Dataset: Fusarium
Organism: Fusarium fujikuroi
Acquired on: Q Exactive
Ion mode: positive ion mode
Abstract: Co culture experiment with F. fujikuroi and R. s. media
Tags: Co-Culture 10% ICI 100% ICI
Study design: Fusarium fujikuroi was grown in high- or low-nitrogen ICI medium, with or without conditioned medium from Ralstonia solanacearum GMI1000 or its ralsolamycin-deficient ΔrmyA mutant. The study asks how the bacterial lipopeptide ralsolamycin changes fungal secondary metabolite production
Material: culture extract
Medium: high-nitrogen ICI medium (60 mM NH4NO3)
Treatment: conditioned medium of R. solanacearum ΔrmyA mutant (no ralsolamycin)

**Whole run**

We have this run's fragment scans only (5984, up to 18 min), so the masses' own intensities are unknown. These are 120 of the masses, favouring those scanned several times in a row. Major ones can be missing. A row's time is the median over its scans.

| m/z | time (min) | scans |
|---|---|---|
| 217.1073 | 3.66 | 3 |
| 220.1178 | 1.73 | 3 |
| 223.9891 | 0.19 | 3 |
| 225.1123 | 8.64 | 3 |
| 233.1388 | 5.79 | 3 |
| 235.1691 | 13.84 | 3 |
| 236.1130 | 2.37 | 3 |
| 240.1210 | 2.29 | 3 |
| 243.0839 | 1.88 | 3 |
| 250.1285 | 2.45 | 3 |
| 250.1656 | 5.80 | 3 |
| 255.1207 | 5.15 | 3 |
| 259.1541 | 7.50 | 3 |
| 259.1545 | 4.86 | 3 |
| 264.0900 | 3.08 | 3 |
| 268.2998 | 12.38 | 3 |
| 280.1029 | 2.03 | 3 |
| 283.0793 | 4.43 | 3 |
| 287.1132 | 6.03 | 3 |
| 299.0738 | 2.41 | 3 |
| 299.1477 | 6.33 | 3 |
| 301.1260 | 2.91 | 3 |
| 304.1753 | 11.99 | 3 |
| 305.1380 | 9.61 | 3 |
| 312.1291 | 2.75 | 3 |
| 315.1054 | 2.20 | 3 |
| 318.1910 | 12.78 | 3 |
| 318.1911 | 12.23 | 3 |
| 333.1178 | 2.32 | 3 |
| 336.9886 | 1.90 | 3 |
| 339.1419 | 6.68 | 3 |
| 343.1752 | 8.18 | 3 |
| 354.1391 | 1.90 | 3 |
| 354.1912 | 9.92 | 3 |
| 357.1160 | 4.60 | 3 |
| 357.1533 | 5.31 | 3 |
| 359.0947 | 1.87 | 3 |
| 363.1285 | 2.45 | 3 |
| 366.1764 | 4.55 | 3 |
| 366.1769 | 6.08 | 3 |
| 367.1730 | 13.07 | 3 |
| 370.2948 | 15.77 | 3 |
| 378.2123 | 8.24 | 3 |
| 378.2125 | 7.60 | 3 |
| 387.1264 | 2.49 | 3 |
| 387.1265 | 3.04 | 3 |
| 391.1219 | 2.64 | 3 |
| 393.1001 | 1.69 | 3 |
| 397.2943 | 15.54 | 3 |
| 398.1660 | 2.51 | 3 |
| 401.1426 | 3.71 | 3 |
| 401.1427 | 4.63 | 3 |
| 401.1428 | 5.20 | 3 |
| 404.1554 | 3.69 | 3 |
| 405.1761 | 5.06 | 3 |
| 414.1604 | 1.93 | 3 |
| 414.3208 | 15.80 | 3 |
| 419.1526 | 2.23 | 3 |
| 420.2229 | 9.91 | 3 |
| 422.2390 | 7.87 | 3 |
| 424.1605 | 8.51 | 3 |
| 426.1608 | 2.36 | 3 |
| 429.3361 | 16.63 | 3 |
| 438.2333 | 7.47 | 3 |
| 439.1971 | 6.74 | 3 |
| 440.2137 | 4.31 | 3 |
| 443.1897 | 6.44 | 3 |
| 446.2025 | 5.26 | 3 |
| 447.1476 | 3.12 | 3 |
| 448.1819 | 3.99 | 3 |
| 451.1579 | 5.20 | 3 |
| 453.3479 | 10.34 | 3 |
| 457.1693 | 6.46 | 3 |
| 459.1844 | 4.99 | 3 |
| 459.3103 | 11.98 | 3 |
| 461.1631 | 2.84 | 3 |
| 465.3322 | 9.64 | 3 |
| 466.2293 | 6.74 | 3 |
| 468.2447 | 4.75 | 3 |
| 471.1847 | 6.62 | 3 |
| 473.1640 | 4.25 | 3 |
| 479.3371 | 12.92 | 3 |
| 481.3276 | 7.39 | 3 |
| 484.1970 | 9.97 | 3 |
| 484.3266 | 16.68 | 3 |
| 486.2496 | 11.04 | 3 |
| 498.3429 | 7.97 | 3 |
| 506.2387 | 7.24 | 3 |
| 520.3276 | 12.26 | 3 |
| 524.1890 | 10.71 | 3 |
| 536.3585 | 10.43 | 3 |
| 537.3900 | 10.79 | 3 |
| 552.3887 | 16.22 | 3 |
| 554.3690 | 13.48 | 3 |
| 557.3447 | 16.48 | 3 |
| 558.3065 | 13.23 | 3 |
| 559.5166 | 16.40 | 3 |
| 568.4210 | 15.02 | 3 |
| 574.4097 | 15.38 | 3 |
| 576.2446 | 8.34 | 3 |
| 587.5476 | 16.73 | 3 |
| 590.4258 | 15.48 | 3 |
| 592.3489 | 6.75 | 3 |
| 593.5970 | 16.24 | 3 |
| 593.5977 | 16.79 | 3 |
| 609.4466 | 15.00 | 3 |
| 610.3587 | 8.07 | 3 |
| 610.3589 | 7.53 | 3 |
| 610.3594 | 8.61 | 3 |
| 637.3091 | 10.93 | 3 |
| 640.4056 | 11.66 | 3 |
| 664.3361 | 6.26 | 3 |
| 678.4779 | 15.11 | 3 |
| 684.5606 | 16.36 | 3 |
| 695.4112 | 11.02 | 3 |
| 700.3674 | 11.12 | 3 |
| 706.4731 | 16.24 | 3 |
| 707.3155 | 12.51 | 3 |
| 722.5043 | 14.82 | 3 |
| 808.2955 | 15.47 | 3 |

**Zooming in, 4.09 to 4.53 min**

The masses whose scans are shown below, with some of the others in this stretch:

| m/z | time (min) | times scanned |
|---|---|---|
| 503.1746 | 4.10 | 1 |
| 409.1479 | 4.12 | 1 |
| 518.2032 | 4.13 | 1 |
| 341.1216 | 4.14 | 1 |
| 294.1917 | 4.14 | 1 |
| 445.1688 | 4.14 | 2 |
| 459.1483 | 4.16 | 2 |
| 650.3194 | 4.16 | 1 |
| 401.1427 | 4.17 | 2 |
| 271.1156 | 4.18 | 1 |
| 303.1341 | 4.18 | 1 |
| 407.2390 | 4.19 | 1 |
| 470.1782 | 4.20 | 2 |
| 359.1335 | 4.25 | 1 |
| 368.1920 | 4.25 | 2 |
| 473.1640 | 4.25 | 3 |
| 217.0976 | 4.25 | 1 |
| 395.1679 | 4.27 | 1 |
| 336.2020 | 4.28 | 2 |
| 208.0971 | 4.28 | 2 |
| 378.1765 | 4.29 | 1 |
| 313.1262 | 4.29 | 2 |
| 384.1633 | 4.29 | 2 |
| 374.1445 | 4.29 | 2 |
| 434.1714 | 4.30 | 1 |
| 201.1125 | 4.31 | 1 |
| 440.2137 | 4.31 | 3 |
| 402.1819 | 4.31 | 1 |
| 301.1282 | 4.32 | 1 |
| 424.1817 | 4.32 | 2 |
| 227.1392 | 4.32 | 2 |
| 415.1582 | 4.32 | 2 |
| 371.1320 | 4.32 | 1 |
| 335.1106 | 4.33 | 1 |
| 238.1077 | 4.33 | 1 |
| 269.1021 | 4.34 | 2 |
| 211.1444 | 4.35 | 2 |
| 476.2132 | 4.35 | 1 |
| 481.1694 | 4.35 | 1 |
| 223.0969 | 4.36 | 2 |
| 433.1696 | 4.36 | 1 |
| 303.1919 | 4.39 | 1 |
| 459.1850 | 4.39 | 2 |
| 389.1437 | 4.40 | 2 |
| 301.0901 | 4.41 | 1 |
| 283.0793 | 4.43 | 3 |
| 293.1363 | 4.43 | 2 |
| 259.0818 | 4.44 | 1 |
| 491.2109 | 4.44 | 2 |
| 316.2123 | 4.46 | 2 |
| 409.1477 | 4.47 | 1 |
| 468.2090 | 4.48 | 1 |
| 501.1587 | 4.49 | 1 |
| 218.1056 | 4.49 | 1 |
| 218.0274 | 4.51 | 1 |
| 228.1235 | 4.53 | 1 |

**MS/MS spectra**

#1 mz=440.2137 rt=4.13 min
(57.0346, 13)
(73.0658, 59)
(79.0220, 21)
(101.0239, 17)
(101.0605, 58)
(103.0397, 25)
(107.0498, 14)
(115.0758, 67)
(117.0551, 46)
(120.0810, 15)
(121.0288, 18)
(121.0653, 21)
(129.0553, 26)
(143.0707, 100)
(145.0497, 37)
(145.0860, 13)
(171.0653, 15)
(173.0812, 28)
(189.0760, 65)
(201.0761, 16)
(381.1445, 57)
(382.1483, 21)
Low-mass fragments fit 120.0810 C8H10N+, 117.0551 C5H9O3+, 107.0498 C7H7O+, 103.0397 C4H7O3+, 101.0605 C5H9O2+, 101.0239 C4H5O3+, 73.0658 C4H9O+, 57.0346 C3H5O+. Tentative formulas, best first: C19H38NO6S2+, score 0.40.

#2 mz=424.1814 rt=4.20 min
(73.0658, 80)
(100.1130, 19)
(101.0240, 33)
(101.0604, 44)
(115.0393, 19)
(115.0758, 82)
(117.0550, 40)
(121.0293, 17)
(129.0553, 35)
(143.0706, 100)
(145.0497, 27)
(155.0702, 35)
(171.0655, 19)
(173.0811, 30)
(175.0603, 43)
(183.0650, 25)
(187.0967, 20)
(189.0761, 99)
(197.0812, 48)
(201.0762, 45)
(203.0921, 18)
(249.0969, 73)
Low-mass fragments fit 117.0550 C5H9O3+, 115.0393 C5H7O3+, 101.0604 C5H9O2+, 101.0240 C4H5O3+, 100.1130 C6H14N+, 73.0658 C4H9O+.

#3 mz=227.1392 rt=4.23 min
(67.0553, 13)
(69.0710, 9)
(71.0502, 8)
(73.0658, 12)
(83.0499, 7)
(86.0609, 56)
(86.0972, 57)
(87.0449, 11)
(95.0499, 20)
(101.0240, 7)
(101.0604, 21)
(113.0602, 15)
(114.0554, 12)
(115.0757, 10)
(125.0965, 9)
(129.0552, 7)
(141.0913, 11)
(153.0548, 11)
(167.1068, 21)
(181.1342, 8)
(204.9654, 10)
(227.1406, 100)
C11H19N2O3+; most likely C11H18N2O3 as [M+H]+. No structure assigned. Class: Carboxylic acids and derivatives.
Annotated peaks: 67.0553: C5H7+ (loss of C6H12N2O3); 69.0710: C5H9+ (loss of C6H10N2O3); 71.0502: C4H7O+ (loss of C7H12N2O2); 73.0658: C4H9O+ (loss of C7H10N2O2); 83.0499: C5H7O+ (loss of C6H12N2O2); 86.0609: C4H8NO+ (loss of C7H11NO2); 86.0972: C5H12N+ (loss of C6H7NO3); 87.0449: C4H7O2+ (loss of C7H12N2O); 95.0499: C6H7O+ (loss of C5H12N2O2); 101.0240: C4H5O3+ (loss of C7H14N2); 101.0604: C5H9O2+ (loss of C6H10N2O); 113.0602: C6H9O2+ (loss of C5H10N2O); 114.0554: C5H8NO2+ (loss of C6H11NO); 115.0757: C6H11O2+ (loss of C5H8N2O); 125.0965: C8H13O+ (loss of C3H6N2O2); 129.0552: C6H9O3+ (loss of C5H10N2); 141.0913: C8H13O2+ (loss of C3H6N2O); 153.0548: C8H9O3+ (loss of C3H10N2); 167.1068: C10H15O2+ (loss of CH4N2O); 181.1342: C10H17N2O+ (loss of CH2O2); 227.1406: C11H19N2O3+ precursor

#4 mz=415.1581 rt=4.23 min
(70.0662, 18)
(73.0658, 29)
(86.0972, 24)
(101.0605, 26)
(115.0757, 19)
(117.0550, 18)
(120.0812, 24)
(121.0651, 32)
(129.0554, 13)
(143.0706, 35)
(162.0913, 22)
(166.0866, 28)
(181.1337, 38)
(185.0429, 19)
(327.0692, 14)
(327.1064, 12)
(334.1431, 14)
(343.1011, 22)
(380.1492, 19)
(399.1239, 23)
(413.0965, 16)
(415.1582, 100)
Low-mass fragments fit 129.0554 C6H9O3+, 120.0812 C8H10N+, 117.0550 C5H9O3+, 101.0605 C5H9O2+, 86.0972 C5H12N+, 73.0658 C4H9O+, 70.0662 C4H8N+. Often a marker: 120.0812 (phenylalanine immonium), 86.0972 (leucine or isoleucine immonium), 70.0662 (proline immonium); isomers are possible.

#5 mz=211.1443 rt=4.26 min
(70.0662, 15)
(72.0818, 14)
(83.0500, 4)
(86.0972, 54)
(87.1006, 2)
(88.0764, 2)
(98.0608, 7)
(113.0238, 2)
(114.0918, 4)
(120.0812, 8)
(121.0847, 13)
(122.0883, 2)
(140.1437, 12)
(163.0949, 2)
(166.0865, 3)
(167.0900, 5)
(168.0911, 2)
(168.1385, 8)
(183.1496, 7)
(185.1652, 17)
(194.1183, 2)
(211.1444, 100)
C11H19N2O2+; most likely C11H18N2O2 as [M+H]+. No structure assigned.
Candidates for C11H18N2O2 [M+H]+, with the chance of each: Cyclo(proline-leucine), CC(C)CC1NC(=O)C2CCCN2C1=O: 45%; something else: 55%
Annotated peaks: 70.0662: C4H8N+ (loss of C7H11NO2); 72.0818: C4H10N+ (loss of C7H9NO2); 83.0500: C5H7O+ (loss of C6H12N2O); 86.0972: C5H12N+ (loss of C6H7NO2); 98.0608: C5H8NO+ (loss of C6H11NO); 114.0918: C6H12NO+ (loss of C5H7NO); 120.0812: C8H10N+ (loss of C3H9NO2); 140.1437: C9H18N+ (loss of C2HNO2); 166.0865: C9H12NO2+ (loss of C2H7N); 168.1385: C10H18NO+ (loss of HNCO); 183.1496: C10H19N2O+ (loss of CO); 211.1444: C11H19N2O2+ precursor

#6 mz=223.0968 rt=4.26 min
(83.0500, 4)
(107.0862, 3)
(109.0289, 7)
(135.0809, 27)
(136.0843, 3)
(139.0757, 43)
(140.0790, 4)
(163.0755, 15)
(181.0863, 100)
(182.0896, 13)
C12H15O4+; most likely C12H14O4 as [M+H]+. No structure assigned.
Annotated peaks: 109.0289: C6H5O2+ (loss of C6H10O2); 135.0809: C9H11O+ (loss of C3H4O3); 139.0757: C8H11O2+ (loss of C4H4O2); 163.0755: C10H11O2+ (loss of C2H4O2); 181.0863: C10H13O3+ (loss of C2H2O)

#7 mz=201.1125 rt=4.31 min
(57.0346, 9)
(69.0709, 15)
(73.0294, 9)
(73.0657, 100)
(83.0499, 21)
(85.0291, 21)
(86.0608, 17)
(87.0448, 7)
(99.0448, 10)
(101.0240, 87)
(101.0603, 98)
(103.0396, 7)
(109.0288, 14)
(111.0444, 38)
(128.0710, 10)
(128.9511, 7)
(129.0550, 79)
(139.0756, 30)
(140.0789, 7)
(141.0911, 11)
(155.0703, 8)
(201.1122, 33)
The ion is C10H17O4+.
Annotated peaks: 57.0346: C3H5O+ (loss of C7H12O3); 69.0709: C5H9+ (loss of C5H8O4); 73.0294: C3H5O2+ (loss of C7H12O2); 73.0657: C4H9O+ (loss of C6H8O3); 83.0499: C5H7O+ (loss of C5H10O3); 85.0291: C4H5O2+ (loss of C6H12O2); 87.0448: C4H7O2+ (loss of C6H10O2); 99.0448: C5H7O2+ (loss of C5H10O2); 101.0240: C4H5O3+ (loss of C6H12O); 101.0603: C5H9O2+ (loss of C5H8O2); 103.0396: C4H7O3+ (loss of C6H10O); 109.0288: C6H5O2+; 111.0444: C6H7O2+ (loss of C4H10O2); 129.0550: C6H9O3+ (loss of C4H8O); 139.0756: C8H11O2+ (loss of C2H6O2); 141.0911: C8H13O2+ (loss of C2H4O2); 155.0703: C8H11O3+ (loss of C2H6O); 201.1122: C10H17O4+ precursor

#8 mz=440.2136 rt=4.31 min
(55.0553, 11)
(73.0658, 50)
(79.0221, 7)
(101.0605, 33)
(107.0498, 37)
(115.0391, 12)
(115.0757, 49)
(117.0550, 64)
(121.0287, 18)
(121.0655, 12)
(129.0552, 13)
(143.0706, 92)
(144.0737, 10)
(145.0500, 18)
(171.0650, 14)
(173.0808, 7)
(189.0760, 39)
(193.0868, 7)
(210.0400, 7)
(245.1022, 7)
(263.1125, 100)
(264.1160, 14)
Tentative formulas, best first: C18H34NO11+, score 0.51. The first would be C18H30O11 as [M+NH4]+. Under C18H34NO11+: assigned ions: 263.1125 C11H19O7+, 245.1022 C11H17O6+, 210.0400 C9H8NO5+, 193.0868 C11H13O3+, 189.0760 C8H13O5+, 173.0808 C8H13O4+, 171.0650 C8H11O4+, 145.0500 C6H9O4+, 129.0552 C6H9O3+, 121.0655 C8H9O+, 121.0287 C7H5O2+, 117.0550 C5H9O3+, 115.0757 C6H11O2+, 115.0391 C5H7O3+, 107.0498 C7H7O+, 101.0605 C5H9O2+, 73.0658 C4H9O+, 55.0553 C4H7+.

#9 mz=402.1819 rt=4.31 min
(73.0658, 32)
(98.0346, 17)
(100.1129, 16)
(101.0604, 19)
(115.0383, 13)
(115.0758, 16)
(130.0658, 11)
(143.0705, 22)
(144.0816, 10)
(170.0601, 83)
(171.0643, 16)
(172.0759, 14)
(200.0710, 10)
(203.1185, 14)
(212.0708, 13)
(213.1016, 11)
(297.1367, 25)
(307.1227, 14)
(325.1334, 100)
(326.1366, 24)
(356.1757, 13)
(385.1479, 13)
Likely metal adduct ion.

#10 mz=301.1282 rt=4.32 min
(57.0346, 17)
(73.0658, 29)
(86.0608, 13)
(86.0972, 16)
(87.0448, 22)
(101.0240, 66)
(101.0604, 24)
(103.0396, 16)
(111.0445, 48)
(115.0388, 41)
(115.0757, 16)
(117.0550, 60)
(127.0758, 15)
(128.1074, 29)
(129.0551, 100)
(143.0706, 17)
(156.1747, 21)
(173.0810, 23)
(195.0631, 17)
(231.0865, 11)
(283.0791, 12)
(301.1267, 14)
Low-mass fragments fit 117.0550 C5H9O3+, 115.0388 C5H7O3+, 103.0396 C4H7O3+, 101.0604 C5H9O2+, 101.0240 C4H5O3+, 87.0448 C4H7O2+, 86.0972 C5H12N+, 86.0608 C4H8NO+, 73.0658 C4H9O+, 57.0346 C3H5O+. Often a marker: 86.0972 (leucine or isoleucine immonium); isomers are possible.

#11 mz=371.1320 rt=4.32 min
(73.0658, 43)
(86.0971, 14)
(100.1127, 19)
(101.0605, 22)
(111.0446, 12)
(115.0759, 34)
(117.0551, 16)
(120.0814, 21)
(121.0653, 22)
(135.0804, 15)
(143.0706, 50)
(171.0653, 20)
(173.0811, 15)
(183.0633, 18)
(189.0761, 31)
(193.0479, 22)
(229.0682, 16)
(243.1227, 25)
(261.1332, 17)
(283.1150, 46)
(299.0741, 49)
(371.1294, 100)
Low-mass fragments fit 120.0814 C8H10N+, 117.0551 C5H9O3+, 101.0605 C5H9O2+, 100.1127 C6H14N+, 86.0971 C5H12N+, 73.0658 C4H9O+. Often a marker: 120.0814 (phenylalanine immonium), 86.0971 (leucine or isoleucine immonium); isomers are possible.

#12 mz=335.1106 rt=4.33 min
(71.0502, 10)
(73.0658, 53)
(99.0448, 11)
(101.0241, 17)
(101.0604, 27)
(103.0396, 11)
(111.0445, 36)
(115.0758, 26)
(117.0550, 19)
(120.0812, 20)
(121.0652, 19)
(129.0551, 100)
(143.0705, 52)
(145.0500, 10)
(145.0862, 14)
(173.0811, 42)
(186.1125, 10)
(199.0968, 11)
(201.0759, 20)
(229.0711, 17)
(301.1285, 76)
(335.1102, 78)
Low-mass fragments fit 120.0812 C8H10N+, 117.0550 C5H9O3+, 103.0396 C4H7O3+, 101.0604 C5H9O2+, 101.0241 C4H5O3+, 99.0448 C5H7O2+, 73.0658 C4H9O+, 71.0502 C4H7O+. Often a marker: 120.0812 (phenylalanine immonium); isomers are possible.

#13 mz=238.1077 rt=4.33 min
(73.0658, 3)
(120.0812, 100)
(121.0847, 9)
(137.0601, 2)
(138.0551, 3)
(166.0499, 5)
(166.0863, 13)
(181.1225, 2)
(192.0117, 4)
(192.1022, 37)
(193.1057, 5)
C12H16NO4+; most likely C12H15NO4 as [M+H]+. No structure assigned. Class: Carboxylic acids and derivatives.
Annotated peaks: 120.0812: C8H10N+ (loss of C4H6O4); 166.0499: C8H8NO3+ (loss of C4H8O); 166.0863: C9H12NO2+ (loss of C3H4O2); 192.1022: C11H14NO2+ (loss of CH2O2)

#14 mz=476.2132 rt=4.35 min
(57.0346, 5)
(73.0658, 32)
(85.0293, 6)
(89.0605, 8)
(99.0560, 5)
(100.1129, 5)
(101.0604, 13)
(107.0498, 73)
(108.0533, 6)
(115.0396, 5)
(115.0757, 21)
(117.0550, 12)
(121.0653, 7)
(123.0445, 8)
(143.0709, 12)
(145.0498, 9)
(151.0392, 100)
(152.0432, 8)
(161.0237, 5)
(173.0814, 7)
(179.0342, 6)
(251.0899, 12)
Tentative composition C21H34NO11+.
Annotated peaks: 57.0346: C3H5O+; 73.0658: C4H9O+; 85.0293: C4H5O2+; 89.0605: C4H9O2+; 101.0604: C5H9O2+; 107.0498: C7H7O+; 115.0396: C5H7O3+; 115.0757: C6H11O2+; 117.0550: C5H9O3+; 121.0653: C8H9O+; 123.0445: C7H7O2+; 145.0498: C6H9O4+; 151.0392: C8H7O3+; 161.0237: C9H5O3+; 173.0814: C8H13O4+; 179.0342: C9H7O4+

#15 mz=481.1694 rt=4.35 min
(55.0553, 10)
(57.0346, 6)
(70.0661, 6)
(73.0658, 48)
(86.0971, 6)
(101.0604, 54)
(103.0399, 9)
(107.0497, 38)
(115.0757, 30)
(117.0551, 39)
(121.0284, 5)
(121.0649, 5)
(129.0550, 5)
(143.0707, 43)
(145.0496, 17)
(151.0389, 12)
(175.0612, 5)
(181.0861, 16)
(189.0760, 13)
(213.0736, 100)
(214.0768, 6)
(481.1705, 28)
Low-mass fragments fit 117.0551 C5H9O3+, 103.0399 C4H7O3+, 101.0604 C5H9O2+, 86.0971 C5H12N+, 73.0658 C4H9O+, 70.0661 C4H8N+, 57.0346 C3H5O+, 55.0553 C4H7+.

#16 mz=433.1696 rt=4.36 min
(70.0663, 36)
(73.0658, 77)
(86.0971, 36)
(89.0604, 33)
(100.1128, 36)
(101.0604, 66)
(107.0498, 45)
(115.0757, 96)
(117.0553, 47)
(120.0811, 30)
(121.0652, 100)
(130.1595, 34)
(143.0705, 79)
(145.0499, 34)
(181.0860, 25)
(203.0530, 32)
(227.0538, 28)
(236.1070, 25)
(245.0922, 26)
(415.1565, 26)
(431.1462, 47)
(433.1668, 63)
Low-mass fragments fit 130.1595 C8H20N+, 120.0811 C8H10N+, 117.0553 C5H9O3+, 101.0604 C5H9O2+, 100.1128 C6H14N+, 89.0604 C4H9O2+, 86.0971 C5H12N+, 73.0658 C4H9O+, 70.0663 C4H8N+. Often a marker: 120.0811 (phenylalanine immonium), 89.0604 (polyethylene glycol unit), 86.0971 (leucine or isoleucine immonium); isomers are possible.

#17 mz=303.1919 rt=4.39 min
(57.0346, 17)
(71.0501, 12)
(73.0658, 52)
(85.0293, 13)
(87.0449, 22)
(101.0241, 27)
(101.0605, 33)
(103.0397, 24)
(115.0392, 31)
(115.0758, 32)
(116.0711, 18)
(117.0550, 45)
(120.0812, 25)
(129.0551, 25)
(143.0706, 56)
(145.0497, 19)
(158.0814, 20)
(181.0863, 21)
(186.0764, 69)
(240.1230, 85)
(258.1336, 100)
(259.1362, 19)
Low-mass fragments fit 117.0550 C5H9O3+, 116.0711 C5H10NO2+, 115.0392 C5H7O3+, 103.0397 C4H7O3+, 101.0605 C5H9O2+, 101.0241 C4H5O3+, 87.0449 C4H7O2+, 85.0293 C4H5O2+, 73.0658 C4H9O+, 71.0501 C4H7O+, 57.0346 C3H5O+. Tentative formulas, best first: C14H27N2O5+, score 0.36.

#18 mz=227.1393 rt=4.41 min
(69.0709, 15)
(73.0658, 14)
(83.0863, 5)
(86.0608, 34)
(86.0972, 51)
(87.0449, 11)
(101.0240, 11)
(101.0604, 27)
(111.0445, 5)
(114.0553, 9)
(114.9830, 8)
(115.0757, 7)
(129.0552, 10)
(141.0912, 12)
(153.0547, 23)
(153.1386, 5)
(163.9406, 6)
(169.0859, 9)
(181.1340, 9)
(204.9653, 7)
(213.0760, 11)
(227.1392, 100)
C11H19N2O3+; most likely C11H18N2O3 as [M+H]+. No structure assigned. Class: Carboxylic acids and derivatives.
Candidates for C11H18N2O3 [M+H]+, with the chance of each: CCC(C)C1NC(=O)C2C(O)CCN2C1=O: 6%; CCC(C)C1NC(=O)C2CC(O)CN2C1=O: 5%; CCC(C)C1NC(=O)C2CCC(O)N2C1=O: 3%; something else: 86%
Annotated peaks: 69.0709: C5H9+ (loss of C6H10N2O3); 73.0658: C4H9O+ (loss of C7H10N2O2); 83.0863: C6H11+ (loss of C5H8N2O3); 86.0608: C4H8NO+ (loss of C7H11NO2); 86.0972: C5H12N+ (loss of C6H7NO3); 87.0449: C4H7O2+ (loss of C7H12N2O); 101.0240: C4H5O3+ (loss of C7H14N2); 101.0604: C5H9O2+ (loss of C6H10N2O); 111.0445: C6H7O2+ (loss of C5H12N2O); 114.0553: C5H8NO2+ (loss of C6H11NO); 115.0757: C6H11O2+ (loss of C5H8N2O); 129.0552: C6H9O3+ (loss of C5H10N2); 141.0912: C8H13O2+ (loss of C3H6N2O); 153.0547: C8H9O3+ (loss of C3H10N2); 153.1386: C9H17N2+ (loss of C2H2O3); 169.0859: C9H13O3+ (loss of C2H6N2); 181.1340: C10H17N2O+ (loss of CH2O2); 227.1392: C11H19N2O3+ precursor

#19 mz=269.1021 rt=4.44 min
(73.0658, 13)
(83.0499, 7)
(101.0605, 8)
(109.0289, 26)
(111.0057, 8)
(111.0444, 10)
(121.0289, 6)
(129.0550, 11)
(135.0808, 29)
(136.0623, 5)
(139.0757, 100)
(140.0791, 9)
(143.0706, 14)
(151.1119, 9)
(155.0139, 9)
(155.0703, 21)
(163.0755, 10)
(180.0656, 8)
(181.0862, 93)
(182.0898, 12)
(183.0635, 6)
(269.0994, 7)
Tentative composition C13H17O6+.
Annotated peaks: 73.0658: C4H9O+ (loss of C9H8O5); 83.0499: C5H7O+ (loss of C8H10O5); 101.0605: C5H9O2+ (loss of C8H8O4); 109.0289: C6H5O2+ (loss of C7H12O4); 111.0444: C6H7O2+ (loss of C7H10O4); 121.0289: C7H5O2+ (loss of C6H12O4); 129.0550: C6H9O3+ (loss of C7H8O3); 135.0808: C9H11O+ (loss of C4H6O5); 139.0757: C8H11O2+ (loss of C5H6O4); 151.1119: C10H15O+ (loss of C3H2O5); 155.0703: C8H11O3+ (loss of C5H6O3); 163.0755: C10H11O2+ (loss of C3H6O4); 181.0862: C10H13O3+ (loss of C3H4O3)

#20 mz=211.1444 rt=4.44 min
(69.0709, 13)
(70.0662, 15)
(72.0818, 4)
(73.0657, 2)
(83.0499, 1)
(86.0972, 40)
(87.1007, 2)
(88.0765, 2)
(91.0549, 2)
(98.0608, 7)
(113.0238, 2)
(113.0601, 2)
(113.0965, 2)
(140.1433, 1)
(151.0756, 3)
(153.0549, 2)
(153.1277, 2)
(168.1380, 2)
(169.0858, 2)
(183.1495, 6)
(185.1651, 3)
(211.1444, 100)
C11H19N2O2+; most likely C11H18N2O2 as [M+H]+. No structure assigned.
Candidates for C11H18N2O2 [M+H]+, with the chance of each: Cyclo(proline-leucine), CC(C)CC1NC(=O)C2CCCN2C1=O: 45%; something else: 55%
Annotated peaks: 69.0709: C5H9+ (loss of C6H10N2O2); 70.0662: C4H8N+ (loss of C7H11NO2); 72.0818: C4H10N+ (loss of C7H9NO2); 73.0657: C4H9O+ (loss of C7H10N2O); 86.0972: C5H12N+ (loss of C6H7NO2); 88.0765: C4H10NO+ (loss of C7H9NO); 91.0549: C7H7+ (loss of C4H12N2O2); 98.0608: C5H8NO+ (loss of C6H11NO); 113.0601: C6H9O2+ (loss of C5H10N2); 113.0965: C7H13O+ (loss of C4H6N2O); 151.0756: C9H11O2+ (loss of C2H8N2); 153.1277: C10H17O+ (loss of CH2N2O); 168.1380: C10H18NO+ (loss of HNCO); 183.1495: C10H19N2O+ (loss of CO); 211.1444: C11H19N2O2+ precursor

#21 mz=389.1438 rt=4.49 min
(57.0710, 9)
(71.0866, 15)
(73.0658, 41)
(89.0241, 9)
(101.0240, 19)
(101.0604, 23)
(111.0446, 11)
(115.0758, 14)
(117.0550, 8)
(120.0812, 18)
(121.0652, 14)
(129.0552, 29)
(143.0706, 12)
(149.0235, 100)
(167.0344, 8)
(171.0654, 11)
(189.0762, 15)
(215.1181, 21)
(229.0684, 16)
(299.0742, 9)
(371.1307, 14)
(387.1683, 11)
Low-mass fragments fit 120.0812 C8H10N+, 117.0550 C5H9O3+, 101.0604 C5H9O2+, 101.0240 C4H5O3+, 89.0241 C3H5O3+, 73.0658 C4H9O+, 71.0866 C5H11+, 57.0710 C4H9+. Often a marker: 120.0812 (phenylalanine immonium); isomers are possible. Tentative formulas, best first: C15H26NaO10+, score 0.09.

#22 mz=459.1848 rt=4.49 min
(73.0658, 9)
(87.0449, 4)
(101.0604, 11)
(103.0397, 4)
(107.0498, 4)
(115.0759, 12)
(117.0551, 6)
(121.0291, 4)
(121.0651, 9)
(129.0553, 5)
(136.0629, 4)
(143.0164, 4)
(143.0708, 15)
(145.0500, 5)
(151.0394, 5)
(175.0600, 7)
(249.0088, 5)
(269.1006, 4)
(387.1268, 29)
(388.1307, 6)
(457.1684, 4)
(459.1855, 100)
Low-mass fragments fit 117.0551 C5H9O3+, 107.0498 C7H7O+, 103.0397 C4H7O3+, 101.0604 C5H9O2+, 87.0449 C4H7O2+, 73.0658 C4H9O+.

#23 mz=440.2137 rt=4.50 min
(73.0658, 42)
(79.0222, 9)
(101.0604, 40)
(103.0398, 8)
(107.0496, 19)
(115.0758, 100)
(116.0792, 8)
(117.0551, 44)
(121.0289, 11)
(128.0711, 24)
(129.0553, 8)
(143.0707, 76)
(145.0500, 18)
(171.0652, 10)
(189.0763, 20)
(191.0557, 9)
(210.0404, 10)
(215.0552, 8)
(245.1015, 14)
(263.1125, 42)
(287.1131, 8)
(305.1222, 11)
Low-mass fragments fit 117.0551 C5H9O3+, 103.0398 C4H7O3+, 101.0604 C5H9O2+, 73.0658 C4H9O+. Tentative formulas, best first: C18H34NO11+, score 0.45.

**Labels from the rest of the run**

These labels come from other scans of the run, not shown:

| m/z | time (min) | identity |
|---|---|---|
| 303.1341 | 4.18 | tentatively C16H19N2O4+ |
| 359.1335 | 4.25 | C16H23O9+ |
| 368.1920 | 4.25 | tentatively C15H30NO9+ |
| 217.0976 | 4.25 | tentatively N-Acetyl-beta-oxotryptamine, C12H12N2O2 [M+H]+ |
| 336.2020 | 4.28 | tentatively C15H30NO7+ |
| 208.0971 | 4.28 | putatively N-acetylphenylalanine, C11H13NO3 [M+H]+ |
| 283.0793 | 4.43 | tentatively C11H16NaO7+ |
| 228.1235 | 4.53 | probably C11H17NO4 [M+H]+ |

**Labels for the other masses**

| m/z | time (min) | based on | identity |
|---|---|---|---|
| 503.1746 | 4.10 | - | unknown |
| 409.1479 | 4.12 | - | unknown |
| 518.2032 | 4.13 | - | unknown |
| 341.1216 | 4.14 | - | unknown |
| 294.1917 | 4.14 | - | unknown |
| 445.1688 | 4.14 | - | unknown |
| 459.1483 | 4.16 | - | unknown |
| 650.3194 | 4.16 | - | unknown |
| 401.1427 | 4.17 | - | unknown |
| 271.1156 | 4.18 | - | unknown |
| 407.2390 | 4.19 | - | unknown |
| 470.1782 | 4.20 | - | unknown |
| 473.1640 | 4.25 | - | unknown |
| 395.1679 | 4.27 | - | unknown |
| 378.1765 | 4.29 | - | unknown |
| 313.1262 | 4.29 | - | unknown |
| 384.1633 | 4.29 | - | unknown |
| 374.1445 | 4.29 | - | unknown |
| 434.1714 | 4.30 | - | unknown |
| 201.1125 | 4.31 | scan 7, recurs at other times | C10H17O4+ (perhaps background, or a peak's tail) |
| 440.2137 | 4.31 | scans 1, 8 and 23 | unknown |
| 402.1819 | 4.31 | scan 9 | probably a metal adduct ion |
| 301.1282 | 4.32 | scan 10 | unknown |
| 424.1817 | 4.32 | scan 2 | unknown |
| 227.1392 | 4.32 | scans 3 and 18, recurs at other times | probably C11H18N2O3 [M+H]+ (perhaps background, or a peak's tail) |
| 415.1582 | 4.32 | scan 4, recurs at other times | unknown (perhaps background, or a peak's tail) |
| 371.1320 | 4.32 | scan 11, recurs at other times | unknown (perhaps background, or a peak's tail) |
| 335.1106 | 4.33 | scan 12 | unknown |
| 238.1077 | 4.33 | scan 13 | probably C12H15NO4 [M+H]+ |
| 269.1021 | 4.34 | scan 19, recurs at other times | tentatively C13H17O6+ (perhaps background, or a peak's tail) |
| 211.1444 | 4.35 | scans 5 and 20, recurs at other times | probably C11H18N2O2 [M+H]+ (perhaps background, or a peak's tail) |
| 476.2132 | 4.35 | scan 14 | tentatively C21H34NO11+ |
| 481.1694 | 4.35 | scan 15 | unknown |
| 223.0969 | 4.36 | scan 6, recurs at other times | probably C12H14O4 [M+H]+ (perhaps background, or a peak's tail) |
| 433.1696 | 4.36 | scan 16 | unknown |
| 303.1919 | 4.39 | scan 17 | unknown |
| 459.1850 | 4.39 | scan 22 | unknown |
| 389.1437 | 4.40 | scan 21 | unknown |
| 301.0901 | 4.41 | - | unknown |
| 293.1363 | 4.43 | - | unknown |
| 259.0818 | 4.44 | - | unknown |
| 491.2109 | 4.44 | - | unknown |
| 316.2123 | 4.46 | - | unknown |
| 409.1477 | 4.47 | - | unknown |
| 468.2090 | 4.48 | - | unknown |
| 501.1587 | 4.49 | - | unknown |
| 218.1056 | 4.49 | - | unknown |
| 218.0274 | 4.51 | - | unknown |